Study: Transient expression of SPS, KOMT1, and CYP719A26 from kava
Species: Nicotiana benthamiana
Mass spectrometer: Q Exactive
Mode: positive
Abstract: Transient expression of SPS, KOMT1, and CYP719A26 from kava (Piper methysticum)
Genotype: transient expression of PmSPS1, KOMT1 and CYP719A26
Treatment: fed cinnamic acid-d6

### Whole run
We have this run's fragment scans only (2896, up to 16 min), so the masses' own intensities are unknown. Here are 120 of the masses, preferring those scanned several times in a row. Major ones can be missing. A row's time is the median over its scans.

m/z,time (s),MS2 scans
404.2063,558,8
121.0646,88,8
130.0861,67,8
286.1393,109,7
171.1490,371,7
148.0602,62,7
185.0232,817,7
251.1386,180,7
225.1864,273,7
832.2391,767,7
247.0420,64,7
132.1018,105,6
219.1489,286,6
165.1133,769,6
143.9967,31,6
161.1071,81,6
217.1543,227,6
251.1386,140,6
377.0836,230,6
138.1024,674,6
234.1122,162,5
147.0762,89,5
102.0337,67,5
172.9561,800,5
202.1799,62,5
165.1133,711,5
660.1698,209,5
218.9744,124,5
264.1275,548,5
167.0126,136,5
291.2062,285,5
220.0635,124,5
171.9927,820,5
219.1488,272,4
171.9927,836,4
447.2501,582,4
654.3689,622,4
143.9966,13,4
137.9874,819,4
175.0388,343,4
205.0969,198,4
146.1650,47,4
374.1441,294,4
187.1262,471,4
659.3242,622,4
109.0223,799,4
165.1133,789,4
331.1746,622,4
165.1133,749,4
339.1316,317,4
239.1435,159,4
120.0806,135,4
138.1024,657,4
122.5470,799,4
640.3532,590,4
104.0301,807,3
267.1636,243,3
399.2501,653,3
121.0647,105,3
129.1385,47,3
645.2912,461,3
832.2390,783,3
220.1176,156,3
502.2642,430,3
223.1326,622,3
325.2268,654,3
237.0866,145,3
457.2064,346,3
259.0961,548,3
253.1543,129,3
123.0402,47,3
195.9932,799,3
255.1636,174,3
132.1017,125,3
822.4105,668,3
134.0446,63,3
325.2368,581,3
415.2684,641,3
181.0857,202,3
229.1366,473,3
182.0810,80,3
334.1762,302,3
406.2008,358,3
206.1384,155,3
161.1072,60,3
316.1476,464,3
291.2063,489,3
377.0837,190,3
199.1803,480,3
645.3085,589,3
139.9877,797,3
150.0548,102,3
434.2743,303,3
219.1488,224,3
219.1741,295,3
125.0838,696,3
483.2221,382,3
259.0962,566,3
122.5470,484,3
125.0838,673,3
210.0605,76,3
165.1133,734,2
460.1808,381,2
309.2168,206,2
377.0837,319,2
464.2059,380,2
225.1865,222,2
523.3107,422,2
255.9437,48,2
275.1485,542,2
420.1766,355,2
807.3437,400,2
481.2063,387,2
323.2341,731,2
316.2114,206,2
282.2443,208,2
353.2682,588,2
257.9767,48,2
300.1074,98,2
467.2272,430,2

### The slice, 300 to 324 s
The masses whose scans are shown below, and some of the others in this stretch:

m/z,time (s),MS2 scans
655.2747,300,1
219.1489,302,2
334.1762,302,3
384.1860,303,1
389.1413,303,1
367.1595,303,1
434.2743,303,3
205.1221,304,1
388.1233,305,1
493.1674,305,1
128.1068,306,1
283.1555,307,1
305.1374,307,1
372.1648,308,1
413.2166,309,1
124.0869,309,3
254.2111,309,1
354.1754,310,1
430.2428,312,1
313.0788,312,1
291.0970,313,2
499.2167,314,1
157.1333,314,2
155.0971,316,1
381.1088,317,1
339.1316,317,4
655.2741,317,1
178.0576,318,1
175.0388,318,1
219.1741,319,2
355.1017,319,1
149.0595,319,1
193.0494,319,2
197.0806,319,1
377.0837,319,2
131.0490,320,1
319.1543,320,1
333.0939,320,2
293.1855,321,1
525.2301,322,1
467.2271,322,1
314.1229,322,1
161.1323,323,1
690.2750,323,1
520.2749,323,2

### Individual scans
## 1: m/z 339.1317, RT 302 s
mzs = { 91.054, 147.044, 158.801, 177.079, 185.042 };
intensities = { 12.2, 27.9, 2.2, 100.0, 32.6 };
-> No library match. Formula: undetermined. Mass differences fit C6H10O5 to 177.079. By mass alone: 91.054 C7H7+.

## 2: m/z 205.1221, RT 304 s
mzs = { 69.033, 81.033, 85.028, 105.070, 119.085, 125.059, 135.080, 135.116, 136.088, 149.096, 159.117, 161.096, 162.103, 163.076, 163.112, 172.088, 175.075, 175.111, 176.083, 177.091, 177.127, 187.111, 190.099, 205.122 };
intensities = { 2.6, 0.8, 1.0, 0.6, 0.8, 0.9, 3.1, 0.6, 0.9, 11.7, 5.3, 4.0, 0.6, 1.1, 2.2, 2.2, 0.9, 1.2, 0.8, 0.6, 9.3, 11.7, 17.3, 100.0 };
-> The ion is C13H17O2+.
Peaks: 69.033 = C4H5O+ loss of C9H12O; 81.033 = C5H5O+ loss of C8H12O; 85.028 = C4H5O2+ loss of C9H12; 119.085 = C9H11+ loss of C4H6O2; 125.059 = C7H9O2+ loss of C6H8; 135.080 = C9H11O+ loss of C4H6O; 149.096 = C10H13O+ loss of C3H4O; 159.117 = C12H15+ loss of CH2O2; 161.096 = C11H13O+ loss of C2H4O; 163.076 = C10H11O2+ loss of C3H6; 163.112 = C11H15O+ loss of C2H2O; 172.088 = C12H12O+•; 175.075 = C11H11O2+ loss of C2H6; 175.111 = C12H15O+ loss of CH2O; 177.127 = C12H17O+ loss of CO; 187.111 = C13H15O+ loss of H2O; 190.099 = C12H14O2+•; 205.122 = C13H17O2+ precursor

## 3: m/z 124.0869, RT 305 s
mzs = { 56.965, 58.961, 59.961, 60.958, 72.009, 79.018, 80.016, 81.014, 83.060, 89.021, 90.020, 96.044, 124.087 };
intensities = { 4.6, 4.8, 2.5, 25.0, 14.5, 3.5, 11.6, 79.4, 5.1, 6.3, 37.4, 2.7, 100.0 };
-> Ion formula probably C6H10N3+. Much of the strong signal is not assigned to this ion.

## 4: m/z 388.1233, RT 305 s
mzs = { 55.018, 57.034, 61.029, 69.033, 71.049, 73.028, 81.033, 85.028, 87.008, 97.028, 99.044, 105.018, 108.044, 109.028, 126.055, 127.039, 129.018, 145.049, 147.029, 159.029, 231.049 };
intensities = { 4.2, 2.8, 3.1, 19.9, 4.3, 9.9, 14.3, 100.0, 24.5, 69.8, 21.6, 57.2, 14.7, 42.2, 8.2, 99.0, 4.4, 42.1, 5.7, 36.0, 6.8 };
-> C16H22NO10+; most likely C16H18O10 as [M+NH4]+. No structure assigned.
Possible structures for C16H18O10 [M+NH4]+ (probability): O=C(O)CC(=O)OCC1OC(OC(=O)c2ccccc2)C(O)C(O)C1O (in silico), p=15%; O=Cc1ccccc1OC1OC(COC(=O)CC(=O)O)C(O)C(O)C1O (in silico), p=3%; something else, p=82%
Peaks: 55.018 = C3H3O+; 69.033 = C4H5O+; 71.049 = C4H7O+; 73.028 = C3H5O2+; 81.033 = C5H5O+; 85.028 = C4H5O2+; 87.008 = C3H3O3+; 97.028 = C5H5O2+; 99.044 = C5H7O2+; 105.018 = C3H5O4+; 109.028 = C6H5O2+; 127.039 = C6H7O3+; 129.018 = C5H5O4+; 145.049 = C6H9O4+; 147.029 = C5H7O5+; 159.029 = C6H7O5+; 231.049 = C9H11O7+ loss of C7H11NO3

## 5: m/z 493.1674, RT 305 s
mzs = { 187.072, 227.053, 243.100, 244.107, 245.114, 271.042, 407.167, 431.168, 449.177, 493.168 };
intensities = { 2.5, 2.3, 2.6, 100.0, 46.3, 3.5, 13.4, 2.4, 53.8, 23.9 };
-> C22H30NaO11+; most likely C22H30O11 as [M+Na]+. No structure assigned.
Peaks: 244.107 = C13H17NaO3+•; 245.114 = C13H18NaO3+; 407.167 = C19H28NaO8+ loss of C3H2O3; 449.177 = C21H30NaO9+ loss of CO2; 493.168 = C22H30NaO11+ precursor

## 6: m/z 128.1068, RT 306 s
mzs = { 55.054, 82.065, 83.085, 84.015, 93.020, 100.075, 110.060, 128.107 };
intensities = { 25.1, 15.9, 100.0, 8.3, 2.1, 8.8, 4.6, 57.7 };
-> The ion is C7H14NO+.
Possible structures for C7H13NO [M+H]+ (probability): N-Cyclohexylformamide, O=CNC1CCCCC1, p=38%; Cyclohexanecarboxamide, NC(=O)C1CCCCC1, p=6%; something else, p=56%
Peaks: 55.054 = C4H7+ loss of C3H7NO; 82.065 = C5H8N+ loss of C2H6O; 83.085 = C6H11+ loss of CH3NO; 100.075 = C5H10NO+ loss of C2H4; 128.107 = C7H14NO+ precursor

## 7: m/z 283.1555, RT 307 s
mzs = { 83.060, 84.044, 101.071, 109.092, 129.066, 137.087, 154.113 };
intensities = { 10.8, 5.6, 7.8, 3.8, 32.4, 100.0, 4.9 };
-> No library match. Formula: undetermined. By mass alone: 101.071 C4H9N2O+, 84.044 C4H6NO+, 83.060 C4H7N2+.

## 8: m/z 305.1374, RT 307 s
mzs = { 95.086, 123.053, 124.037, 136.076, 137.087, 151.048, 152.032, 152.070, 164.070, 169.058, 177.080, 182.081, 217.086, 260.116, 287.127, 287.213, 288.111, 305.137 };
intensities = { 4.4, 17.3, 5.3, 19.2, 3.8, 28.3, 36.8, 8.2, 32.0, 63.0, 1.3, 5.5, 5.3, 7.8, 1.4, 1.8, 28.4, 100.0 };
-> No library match. Formula: undetermined. Mass differences fit NH3 to 288.111, CH3NO to 260.116. By mass alone: 152.070 C8H10NO2+, 136.076 C8H10NO+, 95.086 C7H11+.

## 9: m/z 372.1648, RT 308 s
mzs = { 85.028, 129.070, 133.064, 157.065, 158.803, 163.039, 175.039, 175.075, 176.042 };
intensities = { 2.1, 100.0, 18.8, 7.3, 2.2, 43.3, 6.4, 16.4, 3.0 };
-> C17H26NO8+; most likely C17H22O8 as [M+NH4]+. No structure assigned.
Possible structures for C17H22O8 [M+NH4]+ (probability): O=C(O)CC(C=Cc1ccccc1)OC1OC(CO)C(O)C(O)C1O (in silico), p=13%; something else, p=87%
Peaks: 129.070 = C10H9+; 133.064 = C9H9O+; 157.065 = C11H9O+; 163.039 = C9H7O3+; 175.039 = C10H7O3+; 175.075 = C11H11O2+ loss of C6H15NO6

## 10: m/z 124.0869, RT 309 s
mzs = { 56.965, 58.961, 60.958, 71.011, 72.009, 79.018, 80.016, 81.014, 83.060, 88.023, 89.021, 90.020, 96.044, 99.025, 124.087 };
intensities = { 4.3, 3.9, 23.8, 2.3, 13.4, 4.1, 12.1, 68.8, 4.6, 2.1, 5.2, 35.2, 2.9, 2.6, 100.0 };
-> Ion formula probably C6H10N3+. Much of the strong signal is not assigned to this ion.

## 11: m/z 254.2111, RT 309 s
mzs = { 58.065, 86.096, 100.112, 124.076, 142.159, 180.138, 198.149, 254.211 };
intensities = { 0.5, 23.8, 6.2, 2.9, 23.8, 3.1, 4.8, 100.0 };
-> The ion is C15H28NO2+.
Peaks: 86.096 = C5H12N+ loss of C10H16O2; 100.112 = C6H14N+ loss of C9H14O2; 124.076 = C7H10NO+ loss of C8H18O; 142.159 = C9H20N+ loss of C6H8O2; 180.138 = C11H18NO+ loss of C4H10O; 198.149 = C11H20NO2+ loss of C4H8; 254.211 = C15H28NO2+ precursor

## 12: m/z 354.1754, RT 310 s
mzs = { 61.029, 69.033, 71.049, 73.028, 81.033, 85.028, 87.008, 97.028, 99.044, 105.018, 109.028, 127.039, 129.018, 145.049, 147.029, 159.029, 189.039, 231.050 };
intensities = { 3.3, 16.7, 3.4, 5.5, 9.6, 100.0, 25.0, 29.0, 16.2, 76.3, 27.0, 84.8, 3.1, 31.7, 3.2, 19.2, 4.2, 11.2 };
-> C14H28NO9+; most likely C14H24O9 as [M+NH4]+. No structure assigned. Likely class: Fatty Acyls.
Possible structures for C14H24O9 [M+NH4]+ (probability): CC(C)CCOC1OC(COC(=O)CC(=O)O)C(O)C(O)C1O (in silico), p=7%; CCCCCOC1OC(COC(=O)CC(=O)O)C(O)C(O)C1O (in silico), p=5%; something else, p=88%
Peaks: 69.033 = C4H5O+; 73.028 = C3H5O2+; 81.033 = C5H5O+; 85.028 = C4H5O2+; 87.008 = C3H3O3+; 97.028 = C5H5O2+; 99.044 = C5H7O2+; 105.018 = C3H5O4+; 109.028 = C6H5O2+; 127.039 = C6H7O3+; 145.049 = C6H9O4+; 159.029 = C6H7O5+; 189.039 = C7H9O6+

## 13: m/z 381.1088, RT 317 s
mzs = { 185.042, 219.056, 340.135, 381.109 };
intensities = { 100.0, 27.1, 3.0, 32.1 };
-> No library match. Candidate ion formulas, none certain: C15H22N2NaO6S+, score 0.15. Mass differences fit C6H10O5 to 219.056.

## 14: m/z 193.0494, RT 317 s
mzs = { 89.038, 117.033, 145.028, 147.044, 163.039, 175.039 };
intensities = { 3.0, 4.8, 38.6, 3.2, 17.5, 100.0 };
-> [M+H]+ of C10H8O4; best candidate, uncertain: Methylenedioxycinnamic acid, O=C(O)C=Cc1ccc2c(c1)OCO2. Likely class: Cinnamic acids and derivatives.
Possible structures for C10H8O4 [M+H]+ (probability): Methylenedioxycinnamic acid, O=C(O)C=Cc1ccc2c(c1)OCO2, p=62%; 2-(1,3-benzodioxin-4-ylidene)acetic acid, O=C(O)C=C1OCOc2ccccc21, p=6%; something else, p=32%
Peaks: 117.033 = C8H5O+ loss of C2H4O3; 145.028 = C9H5O2+ loss of CH4O2; 163.039 = C9H7O3+ loss of CH2O; 175.039 = C10H7O3+ loss of H2O

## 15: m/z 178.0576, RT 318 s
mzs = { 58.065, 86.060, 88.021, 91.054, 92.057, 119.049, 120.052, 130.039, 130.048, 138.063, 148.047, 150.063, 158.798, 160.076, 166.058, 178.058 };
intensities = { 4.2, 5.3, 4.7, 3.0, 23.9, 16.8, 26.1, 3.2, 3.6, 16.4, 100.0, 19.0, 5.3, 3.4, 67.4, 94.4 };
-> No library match. Formula: undetermined. Mass differences fit CO to 150.063, CH2O to 148.047, C3H2O3 to 92.057. By mass alone: 86.060 C4H8NO+.

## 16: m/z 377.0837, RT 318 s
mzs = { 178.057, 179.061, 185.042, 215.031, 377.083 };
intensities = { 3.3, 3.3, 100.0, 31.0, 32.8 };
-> Tentatively Scopolin, COc1cc2ccc(=O)oc2cc1OC1OC(CO)C(O)C(O)C1O or a related isomer (C16H18O9, [M+Na]+).
Possible structures for C16H18O9 [M+Na]+ (probability): Scopolin, COc1cc2ccc(=O)oc2cc1OC1OC(CO)C(O)C(O)C1O, p=16%; COc1cc(=O)c2c(OC3OC(CO)C(O)C(O)C3O)cccc2o1, p=4%; something else, p=80%
Peaks: 185.042 = C6H10NaO5+ loss of C10H8O4; 215.031 = C10H8NaO4+ loss of C6H10O5; 377.083 = C16H18NaO9+ precursor

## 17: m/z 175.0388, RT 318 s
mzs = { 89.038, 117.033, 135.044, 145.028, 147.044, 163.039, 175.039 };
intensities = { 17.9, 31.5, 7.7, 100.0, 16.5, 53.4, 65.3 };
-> Appears at about the same time as scan 14, and together they fit one molecule, C10H8O4, as [M+H]+ there and [M+H-H2O]+ here. That would make the ion C10H7O3+.
Peaks: 89.038 = C7H5+ loss of C3H2O3; 117.033 = C8H5O+ loss of C2H2O2; 145.028 = C9H5O2+ loss of CH2O; 147.044 = C9H7O2+ loss of CO; 175.039 = C10H7O3+ precursor

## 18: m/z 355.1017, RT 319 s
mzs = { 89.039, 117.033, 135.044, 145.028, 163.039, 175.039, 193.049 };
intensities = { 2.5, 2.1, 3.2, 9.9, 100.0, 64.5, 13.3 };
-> Comes out with scan 16, and the two masses fit one molecule, C16H18O9, as [M+Na]+ there and [M+H]+ here. The ion is then C16H19O9+.
Peaks: 145.028 = C9H5O2+; 163.039 = C9H7O3+ loss of C7H12O6; 175.039 = C10H7O3+ loss of C6H12O6; 193.049 = C10H9O4+ loss of C6H10O5

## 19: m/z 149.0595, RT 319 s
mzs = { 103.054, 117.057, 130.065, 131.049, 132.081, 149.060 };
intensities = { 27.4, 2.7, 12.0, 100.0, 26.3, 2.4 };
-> The ion is C9H9O2+. May be an in-source fragment.
Peaks: 103.054 = C8H7+ loss of CH2O2; 131.049 = C9H7O+ loss of H2O; 149.060 = C9H9O2+ precursor

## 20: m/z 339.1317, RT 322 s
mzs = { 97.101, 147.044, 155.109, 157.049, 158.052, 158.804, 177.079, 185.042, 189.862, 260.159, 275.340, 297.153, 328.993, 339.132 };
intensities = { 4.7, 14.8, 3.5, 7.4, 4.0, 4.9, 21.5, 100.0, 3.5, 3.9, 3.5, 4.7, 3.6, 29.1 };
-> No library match. Formula: undetermined. Mass differences fit C6H10O5 to 177.079. By mass alone: 157.049 C7H9O4+.

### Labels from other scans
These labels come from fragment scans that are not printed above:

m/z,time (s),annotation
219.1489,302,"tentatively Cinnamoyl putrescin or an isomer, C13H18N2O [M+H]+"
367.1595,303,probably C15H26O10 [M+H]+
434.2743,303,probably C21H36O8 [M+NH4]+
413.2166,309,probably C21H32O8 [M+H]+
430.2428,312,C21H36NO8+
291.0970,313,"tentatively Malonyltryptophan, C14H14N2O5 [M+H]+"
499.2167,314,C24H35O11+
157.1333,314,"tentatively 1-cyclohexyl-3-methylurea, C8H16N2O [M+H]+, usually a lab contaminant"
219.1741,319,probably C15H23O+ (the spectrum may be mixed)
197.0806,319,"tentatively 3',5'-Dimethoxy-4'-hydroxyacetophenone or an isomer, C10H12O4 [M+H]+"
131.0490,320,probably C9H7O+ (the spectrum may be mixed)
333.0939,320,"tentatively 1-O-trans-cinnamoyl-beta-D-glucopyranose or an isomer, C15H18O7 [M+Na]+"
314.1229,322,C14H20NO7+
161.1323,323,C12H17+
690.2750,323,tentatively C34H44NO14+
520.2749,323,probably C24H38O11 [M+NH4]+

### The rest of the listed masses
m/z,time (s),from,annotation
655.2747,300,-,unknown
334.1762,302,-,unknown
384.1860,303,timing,probably [M+NH4]+ of the molecule that gives 367.1595 (C15H26O10)
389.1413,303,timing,probably [M+Na]+ of the molecule that gives 367.1595 (C15H26O10)
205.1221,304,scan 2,C13H17O2+
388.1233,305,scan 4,probably C16H18O10 [M+NH4]+
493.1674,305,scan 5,probably C22H30O11 [M+Na]+
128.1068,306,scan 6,C7H14NO+
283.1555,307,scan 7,unknown
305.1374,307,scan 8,unknown
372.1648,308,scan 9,probably C17H22O8 [M+NH4]+
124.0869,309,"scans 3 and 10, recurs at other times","tentatively C6H10N3+ (the spectrum may be mixed) (perhaps background, or a peak's tail)"
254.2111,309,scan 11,C15H28NO2+
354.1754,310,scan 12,probably C14H24O9 [M+NH4]+
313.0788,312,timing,probably [M+Na]+ of the molecule that gives 291.0970 (tentatively Malonyltryptophan)
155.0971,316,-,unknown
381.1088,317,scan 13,unknown
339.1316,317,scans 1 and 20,unknown
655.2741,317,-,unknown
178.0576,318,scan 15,unknown
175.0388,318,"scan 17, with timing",probably [M+H-H2O]+ of the molecule that gives 193.0494 (tentatively Methylenedioxycinnamic acid)
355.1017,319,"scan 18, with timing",probably [M+H]+ of the molecule that gives 377.0837 (tentatively Scopolin or an isomer)
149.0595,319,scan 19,C9H9O2+
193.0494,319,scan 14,"tentatively Methylenedioxycinnamic acid, C10H8O4 [M+H]+"
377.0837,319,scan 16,"tentatively Scopolin or an isomer, C16H18O9 [M+Na]+"
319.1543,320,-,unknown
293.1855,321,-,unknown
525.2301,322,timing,probably [M+Na]+ of the molecule that gives 520.2749 (C24H38O11)
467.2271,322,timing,probably [M+H-2H2O]+ of the molecule that gives 520.2749 (C24H38O11)

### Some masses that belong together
- At 303 s, 3 masses probably come from one molecule, C15H26O10: 367.1595 [M+H]+, 389.1413 [M+Na]+ and 384.1860 [M+NH4]+.
- At 313 s, 2 masses probably come from one molecule, tentatively Malonyltryptophan (C14H14N2O5): 291.0970 [M+H]+ and 313.0788 [M+Na]+.
- At 319 s, 2 masses probably come from one molecule, tentatively Methylenedioxycinnamic acid (C10H8O4): 193.0494 [M+H]+ and 175.0388 [M+H-H2O]+.
- At 319 s, 2 masses probably come from one molecule, tentatively Scopolin or an isomer (C16H18O9): 377.0837 [M+Na]+ and 355.1017 [M+H]+.
- At 323 s, 3 masses probably come from one molecule, C24H38O11: 520.2749 [M+NH4]+, 525.2301 [M+Na]+ and 467.2271 [M+H-2H2O]+.